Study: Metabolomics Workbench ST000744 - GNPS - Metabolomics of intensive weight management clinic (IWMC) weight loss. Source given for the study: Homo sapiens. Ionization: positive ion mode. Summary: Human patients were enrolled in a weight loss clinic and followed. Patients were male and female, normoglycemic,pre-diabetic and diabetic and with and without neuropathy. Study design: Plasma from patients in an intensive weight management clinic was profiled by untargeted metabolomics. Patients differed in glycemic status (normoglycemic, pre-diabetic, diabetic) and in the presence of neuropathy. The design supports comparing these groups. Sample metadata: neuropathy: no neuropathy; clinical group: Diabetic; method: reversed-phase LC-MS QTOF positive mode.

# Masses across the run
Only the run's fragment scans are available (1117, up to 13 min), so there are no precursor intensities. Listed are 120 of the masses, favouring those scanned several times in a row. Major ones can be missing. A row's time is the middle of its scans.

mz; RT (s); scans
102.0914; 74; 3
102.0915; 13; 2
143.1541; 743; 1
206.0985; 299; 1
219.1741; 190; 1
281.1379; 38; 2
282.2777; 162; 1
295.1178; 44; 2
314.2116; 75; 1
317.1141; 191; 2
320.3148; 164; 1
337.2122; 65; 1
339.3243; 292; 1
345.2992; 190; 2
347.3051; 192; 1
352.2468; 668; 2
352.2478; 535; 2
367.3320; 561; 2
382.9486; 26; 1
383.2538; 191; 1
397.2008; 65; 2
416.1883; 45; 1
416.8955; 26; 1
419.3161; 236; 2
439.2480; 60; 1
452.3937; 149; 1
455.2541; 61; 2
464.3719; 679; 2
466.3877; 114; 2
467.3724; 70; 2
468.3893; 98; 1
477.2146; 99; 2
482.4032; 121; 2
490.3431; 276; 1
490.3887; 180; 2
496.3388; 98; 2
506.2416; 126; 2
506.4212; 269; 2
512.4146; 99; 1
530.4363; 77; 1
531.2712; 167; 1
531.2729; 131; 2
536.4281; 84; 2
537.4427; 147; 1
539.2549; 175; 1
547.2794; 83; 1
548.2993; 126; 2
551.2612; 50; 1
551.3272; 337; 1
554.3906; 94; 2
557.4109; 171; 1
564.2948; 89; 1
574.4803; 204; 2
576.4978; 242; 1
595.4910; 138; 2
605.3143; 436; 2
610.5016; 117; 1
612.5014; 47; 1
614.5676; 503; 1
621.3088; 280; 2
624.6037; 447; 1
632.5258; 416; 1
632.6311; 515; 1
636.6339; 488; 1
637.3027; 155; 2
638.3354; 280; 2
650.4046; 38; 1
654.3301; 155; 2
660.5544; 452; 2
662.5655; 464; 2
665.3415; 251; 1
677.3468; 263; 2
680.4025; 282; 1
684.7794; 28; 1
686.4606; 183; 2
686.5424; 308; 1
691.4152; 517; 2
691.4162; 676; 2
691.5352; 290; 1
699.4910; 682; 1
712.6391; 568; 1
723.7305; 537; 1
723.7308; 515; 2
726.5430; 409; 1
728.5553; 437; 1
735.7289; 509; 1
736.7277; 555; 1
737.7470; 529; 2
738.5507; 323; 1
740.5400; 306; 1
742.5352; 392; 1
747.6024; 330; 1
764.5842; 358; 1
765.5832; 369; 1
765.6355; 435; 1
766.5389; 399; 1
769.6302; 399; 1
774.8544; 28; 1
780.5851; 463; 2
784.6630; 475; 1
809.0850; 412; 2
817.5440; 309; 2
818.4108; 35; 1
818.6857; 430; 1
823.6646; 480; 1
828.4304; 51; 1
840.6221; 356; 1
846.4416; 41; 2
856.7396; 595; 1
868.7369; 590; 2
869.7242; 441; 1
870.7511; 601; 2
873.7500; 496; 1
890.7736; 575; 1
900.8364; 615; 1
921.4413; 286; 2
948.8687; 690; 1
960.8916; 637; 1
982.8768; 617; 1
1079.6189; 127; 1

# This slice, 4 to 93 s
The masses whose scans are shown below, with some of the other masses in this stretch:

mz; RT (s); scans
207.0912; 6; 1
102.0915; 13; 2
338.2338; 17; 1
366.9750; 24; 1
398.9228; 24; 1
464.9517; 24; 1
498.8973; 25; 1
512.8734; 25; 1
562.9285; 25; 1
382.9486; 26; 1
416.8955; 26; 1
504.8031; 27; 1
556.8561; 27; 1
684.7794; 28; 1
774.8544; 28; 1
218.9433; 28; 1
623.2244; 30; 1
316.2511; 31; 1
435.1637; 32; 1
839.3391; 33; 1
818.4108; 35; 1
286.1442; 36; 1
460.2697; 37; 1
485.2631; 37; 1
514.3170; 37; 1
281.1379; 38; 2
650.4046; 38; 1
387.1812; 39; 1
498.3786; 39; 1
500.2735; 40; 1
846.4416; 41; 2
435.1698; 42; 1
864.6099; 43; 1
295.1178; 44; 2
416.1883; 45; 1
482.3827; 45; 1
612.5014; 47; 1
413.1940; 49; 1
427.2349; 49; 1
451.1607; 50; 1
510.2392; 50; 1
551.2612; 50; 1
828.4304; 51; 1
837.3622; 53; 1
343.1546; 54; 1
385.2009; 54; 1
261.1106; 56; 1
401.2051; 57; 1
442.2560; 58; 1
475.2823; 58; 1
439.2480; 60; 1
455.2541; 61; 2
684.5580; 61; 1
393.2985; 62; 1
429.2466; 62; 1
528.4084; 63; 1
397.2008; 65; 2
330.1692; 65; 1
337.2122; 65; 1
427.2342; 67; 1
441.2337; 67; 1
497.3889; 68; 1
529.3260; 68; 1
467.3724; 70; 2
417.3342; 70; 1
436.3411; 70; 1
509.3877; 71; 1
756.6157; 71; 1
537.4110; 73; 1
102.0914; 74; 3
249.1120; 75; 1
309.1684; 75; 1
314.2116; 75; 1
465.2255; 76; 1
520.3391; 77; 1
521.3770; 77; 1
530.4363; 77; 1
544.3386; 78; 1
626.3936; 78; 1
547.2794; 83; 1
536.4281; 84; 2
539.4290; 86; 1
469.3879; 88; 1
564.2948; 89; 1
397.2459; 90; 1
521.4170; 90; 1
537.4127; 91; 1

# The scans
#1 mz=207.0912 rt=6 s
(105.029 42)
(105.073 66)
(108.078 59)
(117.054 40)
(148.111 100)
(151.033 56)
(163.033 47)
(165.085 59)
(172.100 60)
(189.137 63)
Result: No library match. No formula scored well.

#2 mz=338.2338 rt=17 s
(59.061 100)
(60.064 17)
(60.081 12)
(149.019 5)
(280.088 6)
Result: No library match. No formula scored well. Low-mass fragments fit 60.081 C3H10N+, 59.061 C2H7N2+.

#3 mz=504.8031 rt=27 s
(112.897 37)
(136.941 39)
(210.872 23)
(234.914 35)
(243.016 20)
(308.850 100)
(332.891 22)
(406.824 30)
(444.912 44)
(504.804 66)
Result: Reads as inorganic or metal-containing ion.

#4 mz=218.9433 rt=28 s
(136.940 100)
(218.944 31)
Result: Reads as inorganic or metal-containing ion.

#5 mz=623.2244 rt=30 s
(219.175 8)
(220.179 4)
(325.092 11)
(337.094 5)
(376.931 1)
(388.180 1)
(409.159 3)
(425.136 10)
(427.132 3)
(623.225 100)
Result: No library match. Tentative formulas, best first: C35H36NaO9+, score 0.12.

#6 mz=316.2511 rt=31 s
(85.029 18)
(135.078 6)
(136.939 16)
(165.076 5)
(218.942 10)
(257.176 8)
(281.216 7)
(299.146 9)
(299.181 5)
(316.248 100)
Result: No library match. No formula scored well. Precursor loses H2O + NH3 to 281.216. Low-mass fragments fit 85.029 C4H5O2+.

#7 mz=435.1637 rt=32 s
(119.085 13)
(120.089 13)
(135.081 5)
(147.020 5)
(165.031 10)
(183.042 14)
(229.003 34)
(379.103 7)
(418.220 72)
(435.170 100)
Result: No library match. No formula scored well. Low-mass fragments fit 135.081 C9H11O+, 119.085 C9H11+.

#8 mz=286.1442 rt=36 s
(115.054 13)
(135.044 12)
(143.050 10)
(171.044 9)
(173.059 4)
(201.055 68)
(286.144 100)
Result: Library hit: Piperine; C17H19NO3; [M+H]+; O=C(C=CC=Cc1ccc2c(c1)OCO2)N1CCCCC1. Compound class: Alkaloids and derivatives.
Assigned peaks: 115.054 = C9H7+ | 135.044 = C8H7O2+ | 143.050 = C10H7O+ | 171.044 = C11H7O2+ | 173.059 = C11H9O2+ | 201.055 = C12H9O3+ (C5H11N lost) | 286.144 = precursor

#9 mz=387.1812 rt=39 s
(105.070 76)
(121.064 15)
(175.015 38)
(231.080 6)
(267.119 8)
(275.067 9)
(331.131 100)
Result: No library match. Tentative formulas, best first: C20H24FN4O3+, score 0.17. Low-mass fragments fit 105.070 C8H9+.

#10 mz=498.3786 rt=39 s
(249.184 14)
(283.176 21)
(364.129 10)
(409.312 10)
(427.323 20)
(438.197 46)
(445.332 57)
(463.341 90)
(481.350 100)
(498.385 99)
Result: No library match. Tentative formulas, best first: C28H52NO6+, score 0.79. If right, neutral C28H48O6, [M+NH4]+. Assuming C28H52NO6+: fragment formulas: 481.350 C28H49O6+, 463.341 C28H47O5+, 445.332 C28H45O4+, 427.323 C28H43O3+, 409.312 C28H41O2+, 249.184 C16H25O2+. Precursor loses H2O + NH3 to 463.341.

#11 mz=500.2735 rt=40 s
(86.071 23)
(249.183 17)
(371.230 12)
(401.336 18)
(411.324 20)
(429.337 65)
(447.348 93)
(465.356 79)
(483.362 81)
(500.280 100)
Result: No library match. No formula scored well. Precursor loses C5H7NO3 to 371.230.

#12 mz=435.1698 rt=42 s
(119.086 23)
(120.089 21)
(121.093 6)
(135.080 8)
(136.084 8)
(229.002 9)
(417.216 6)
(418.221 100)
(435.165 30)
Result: Tentative composition C19H33O7P2+. Some main peaks are unassigned, so the spectrum may be mixed.

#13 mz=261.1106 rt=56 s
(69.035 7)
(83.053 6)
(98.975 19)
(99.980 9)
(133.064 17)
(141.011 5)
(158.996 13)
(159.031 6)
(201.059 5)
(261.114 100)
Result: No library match. No formula scored well.

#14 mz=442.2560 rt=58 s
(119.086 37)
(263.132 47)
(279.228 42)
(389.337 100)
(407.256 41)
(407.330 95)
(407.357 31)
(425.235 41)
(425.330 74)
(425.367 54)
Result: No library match. No formula scored well. Low-mass fragments fit 119.086 C9H11+.

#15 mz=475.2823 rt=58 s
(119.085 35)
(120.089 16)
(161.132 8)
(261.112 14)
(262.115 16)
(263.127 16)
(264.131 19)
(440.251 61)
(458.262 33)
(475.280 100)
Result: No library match. No formula scored well. Low-mass fragments fit 161.132 C12H17+, 119.085 C9H11+.

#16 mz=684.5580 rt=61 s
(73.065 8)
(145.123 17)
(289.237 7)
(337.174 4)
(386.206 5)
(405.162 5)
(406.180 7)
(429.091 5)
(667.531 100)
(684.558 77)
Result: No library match. No formula scored well. Precursor loses NH3 to 667.531. Low-mass fragments fit 145.123 C8H17O2+, 73.065 C4H9O+.

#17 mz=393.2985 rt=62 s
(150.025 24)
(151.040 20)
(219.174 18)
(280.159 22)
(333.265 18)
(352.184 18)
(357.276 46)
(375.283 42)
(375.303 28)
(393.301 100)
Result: Tentative composition C24H41O4+.

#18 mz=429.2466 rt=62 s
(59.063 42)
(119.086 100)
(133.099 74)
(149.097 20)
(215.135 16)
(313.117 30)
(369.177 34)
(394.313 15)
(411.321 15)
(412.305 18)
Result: Tentative composition C22H37O8+.

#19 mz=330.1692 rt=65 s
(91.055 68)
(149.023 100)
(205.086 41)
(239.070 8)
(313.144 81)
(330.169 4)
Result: [M+NH4]+ of C19H20O4: Benzyl butyl phthalate, CCCCOC(=O)c1ccccc1C(=O)OCc1ccccc1, or an isomer much like it. Class: Benzene and substituted derivatives.
Assigned peaks: 149.023 = C8H5O3+ | 205.086 = C12H13O3+ | 313.144 = C19H21O4+ (NH3 lost) | 330.169 = precursor

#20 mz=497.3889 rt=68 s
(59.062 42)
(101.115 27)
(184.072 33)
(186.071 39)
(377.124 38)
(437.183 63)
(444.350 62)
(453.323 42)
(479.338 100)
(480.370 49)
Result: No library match. No formula scored well.

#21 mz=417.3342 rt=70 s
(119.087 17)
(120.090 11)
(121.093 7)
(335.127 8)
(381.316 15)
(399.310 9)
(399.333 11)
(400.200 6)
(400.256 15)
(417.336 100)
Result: Likely formula C27H44O3 ([M+H]+, ion C27H45O3+).

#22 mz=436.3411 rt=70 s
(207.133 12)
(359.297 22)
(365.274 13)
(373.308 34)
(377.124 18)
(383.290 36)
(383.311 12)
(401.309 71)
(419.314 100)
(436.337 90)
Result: The ion is C26H46NO4+. A better scan would help confirm this.

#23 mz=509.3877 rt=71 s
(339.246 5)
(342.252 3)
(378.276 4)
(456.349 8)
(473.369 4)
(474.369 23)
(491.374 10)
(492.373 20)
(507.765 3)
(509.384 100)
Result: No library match. No formula scored well. Precursor loses 2 H2O to 473.369.

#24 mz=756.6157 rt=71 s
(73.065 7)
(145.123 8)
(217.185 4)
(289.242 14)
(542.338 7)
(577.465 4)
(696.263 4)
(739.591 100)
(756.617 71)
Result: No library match. No formula scored well. Precursor loses NH3 to 739.591. Low-mass fragments fit 145.123 C8H17O2+, 73.065 C4H9O+.

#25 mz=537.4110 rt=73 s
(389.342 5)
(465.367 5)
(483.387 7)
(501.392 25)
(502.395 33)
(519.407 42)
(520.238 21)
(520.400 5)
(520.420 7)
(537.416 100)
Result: Tentative composition C32H57O6+. A better scan would help confirm this.

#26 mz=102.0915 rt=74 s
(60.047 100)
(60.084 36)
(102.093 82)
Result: Tentative composition C5H12NO+.

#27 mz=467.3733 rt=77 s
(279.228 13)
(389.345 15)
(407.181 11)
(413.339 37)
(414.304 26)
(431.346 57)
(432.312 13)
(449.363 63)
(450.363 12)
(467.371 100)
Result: Tentative composition C28H51O5+.

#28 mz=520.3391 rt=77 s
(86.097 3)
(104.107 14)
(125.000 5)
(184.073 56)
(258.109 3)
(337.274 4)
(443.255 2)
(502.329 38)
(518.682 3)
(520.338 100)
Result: Fragments are those of a lysophosphatidylcholine. Mass fits LPC 18:2, C26H50NO7P, as [M+H]+. The chain is known only by its carbons and double bonds.
Assigned peaks: 86.097 = C5H12N+ | 104.107 = C5H14NO+ | 125.000 = C2H6O4P+ | 184.073 = C5H15NO4P+ | 258.109 = C8H21NO6P+ | 337.274 = C21H37O3+ | 443.255 = C23H40O6P+ | 502.329 = C26H49NO6P+ (H2O lost) | 520.338 = precursor

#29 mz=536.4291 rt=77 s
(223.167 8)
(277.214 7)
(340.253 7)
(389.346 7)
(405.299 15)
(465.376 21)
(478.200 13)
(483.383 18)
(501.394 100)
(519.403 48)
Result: Likely formula C32H54O5 ([M+NH4]+, ion C32H58NO5+).
Assigned peaks: 277.214 = C18H29O2+ | 405.299 = C25H41O4+ | 483.383 = C32H51O3+ (2 H2O + NH3 lost) | 501.394 = C32H53O4+ (H2O + NH3 lost) | 519.403 = C32H55O5+ (NH3 lost)

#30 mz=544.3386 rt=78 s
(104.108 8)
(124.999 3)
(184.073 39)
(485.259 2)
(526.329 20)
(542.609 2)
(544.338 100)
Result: Level 3: LPC 20:4 | C28H50NO7P | [M+H]+. The chain is known only by its carbons and double bonds.
Assigned peaks: 104.108 = C5H14NO+ | 124.999 = C2H6O4P+ | 184.073 = C5H15NO4P+ | 526.329 = C28H49NO6P+ (H2O lost) | 544.338 = precursor

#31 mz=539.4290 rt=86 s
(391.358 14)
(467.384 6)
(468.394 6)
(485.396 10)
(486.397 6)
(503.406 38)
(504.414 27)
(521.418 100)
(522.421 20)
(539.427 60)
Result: Likely formula C32H58O6 ([M+H]+, ion C32H59O6+).
Assigned peaks: 391.358 = C26H47O2+ | 485.396 = C32H53O3+ (3 H2O lost) | 503.406 = C32H55O4+ (2 H2O lost) | 504.414 = C32H56O4+• | 521.418 = C32H57O5+ (H2O lost) | 539.427 = precursor
Chance of each structure for C32H58O6 [M+H]+: 0.11 13,20-dioxodotriacontanedioic acid, O=C(O)CCCCCCCCCCCC(=O)CCCCCCC(=O)CCCCCCCCCCCC(=O)O | 0.89 something else

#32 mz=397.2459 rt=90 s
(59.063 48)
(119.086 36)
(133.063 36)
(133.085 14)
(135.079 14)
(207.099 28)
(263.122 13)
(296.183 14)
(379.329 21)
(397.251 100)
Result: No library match. No formula scored well. Low-mass fragments fit 119.086 C9H11+.

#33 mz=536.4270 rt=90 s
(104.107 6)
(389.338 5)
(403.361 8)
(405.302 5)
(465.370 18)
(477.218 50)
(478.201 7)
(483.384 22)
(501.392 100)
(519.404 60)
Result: Tentative composition C32H58NO5+. A better scan would help confirm this.
Assigned peaks: 389.338 = C26H45O2+ | 405.302 = C25H41O4+ | 465.370 = C32H49O2+ | 483.384 = C32H51O3+ (2 H2O + NH3 lost) | 501.392 = C32H53O4+ (H2O + NH3 lost) | 519.404 = C32H55O5+ (NH3 lost)

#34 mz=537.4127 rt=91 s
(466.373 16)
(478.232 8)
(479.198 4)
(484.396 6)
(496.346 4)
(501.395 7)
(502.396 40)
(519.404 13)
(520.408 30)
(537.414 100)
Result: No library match. No formula scored well. Precursor loses H2O to 519.404, 2 H2O to 501.395.

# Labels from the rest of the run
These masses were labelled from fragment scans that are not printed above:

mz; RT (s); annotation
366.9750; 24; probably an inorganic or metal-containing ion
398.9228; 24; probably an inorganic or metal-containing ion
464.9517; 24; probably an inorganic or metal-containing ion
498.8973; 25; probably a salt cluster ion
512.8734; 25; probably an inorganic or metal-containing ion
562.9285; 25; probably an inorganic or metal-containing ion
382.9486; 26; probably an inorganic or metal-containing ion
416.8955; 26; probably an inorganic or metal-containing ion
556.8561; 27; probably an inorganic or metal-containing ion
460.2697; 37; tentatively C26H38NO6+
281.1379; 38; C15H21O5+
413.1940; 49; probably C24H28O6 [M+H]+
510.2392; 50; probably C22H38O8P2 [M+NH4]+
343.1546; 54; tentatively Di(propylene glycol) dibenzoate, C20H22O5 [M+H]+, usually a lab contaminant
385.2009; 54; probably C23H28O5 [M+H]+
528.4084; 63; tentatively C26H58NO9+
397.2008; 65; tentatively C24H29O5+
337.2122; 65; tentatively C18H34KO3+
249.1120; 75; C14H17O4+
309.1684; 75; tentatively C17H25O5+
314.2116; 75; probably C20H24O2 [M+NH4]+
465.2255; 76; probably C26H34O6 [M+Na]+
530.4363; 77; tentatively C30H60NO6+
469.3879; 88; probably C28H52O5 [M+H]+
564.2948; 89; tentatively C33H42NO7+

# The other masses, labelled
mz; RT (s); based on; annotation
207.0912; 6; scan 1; no label
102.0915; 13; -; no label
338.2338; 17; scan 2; no label
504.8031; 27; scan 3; probably an inorganic or metal-containing ion
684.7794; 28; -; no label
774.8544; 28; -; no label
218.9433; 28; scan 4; probably an inorganic or metal-containing ion
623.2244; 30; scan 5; no label
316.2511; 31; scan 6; no label
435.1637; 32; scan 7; no label
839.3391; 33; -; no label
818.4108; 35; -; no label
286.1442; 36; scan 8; putatively Piperine, C17H19NO3 [M+H]+
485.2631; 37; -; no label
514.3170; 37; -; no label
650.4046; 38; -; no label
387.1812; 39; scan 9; no label
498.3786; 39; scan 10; no label
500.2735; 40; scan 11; no label
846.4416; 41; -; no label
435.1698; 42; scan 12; tentatively C19H33O7P2+ (the spectrum may be mixed)
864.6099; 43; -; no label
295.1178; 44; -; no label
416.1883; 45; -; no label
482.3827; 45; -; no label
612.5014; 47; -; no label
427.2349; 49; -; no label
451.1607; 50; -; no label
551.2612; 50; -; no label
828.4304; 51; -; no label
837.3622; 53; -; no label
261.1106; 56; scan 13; no label
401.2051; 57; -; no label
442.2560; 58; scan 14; no label
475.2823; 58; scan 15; no label
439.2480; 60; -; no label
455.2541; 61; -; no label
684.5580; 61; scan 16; no label
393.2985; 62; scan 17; tentatively C24H41O4+
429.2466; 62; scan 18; tentatively C22H37O8+
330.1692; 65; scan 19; Benzyl butyl phthalate or an isomer, C19H20O4 [M+NH4]+, usually a lab contaminant
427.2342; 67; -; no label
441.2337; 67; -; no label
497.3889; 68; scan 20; no label
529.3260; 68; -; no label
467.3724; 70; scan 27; tentatively C28H51O5+
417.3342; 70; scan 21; probably C27H44O3 [M+H]+
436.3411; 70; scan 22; probably C26H46NO4+
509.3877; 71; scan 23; no label
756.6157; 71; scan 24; no label
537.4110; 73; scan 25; tentatively C32H57O6+
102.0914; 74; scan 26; tentatively C5H12NO+
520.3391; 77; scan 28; LPC 18:2, C26H50NO7P [M+H]+
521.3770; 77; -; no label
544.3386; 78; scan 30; LPC 20:4, C28H50NO7P [M+H]+
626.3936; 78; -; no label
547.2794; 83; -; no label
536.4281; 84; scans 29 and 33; probably C32H54O5 [M+NH4]+
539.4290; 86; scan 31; probably C32H58O6 [M+H]+
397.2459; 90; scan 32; no label
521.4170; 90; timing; probably [M+H-H2O]+ of the molecule that gives 539.4290 (C32H58O6)
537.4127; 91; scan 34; no label

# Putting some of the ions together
- At 86 s, 2 masses probably come from one molecule, C32H58O6: 539.4290 [M+H]+ and 521.4170 [M+H-H2O]+.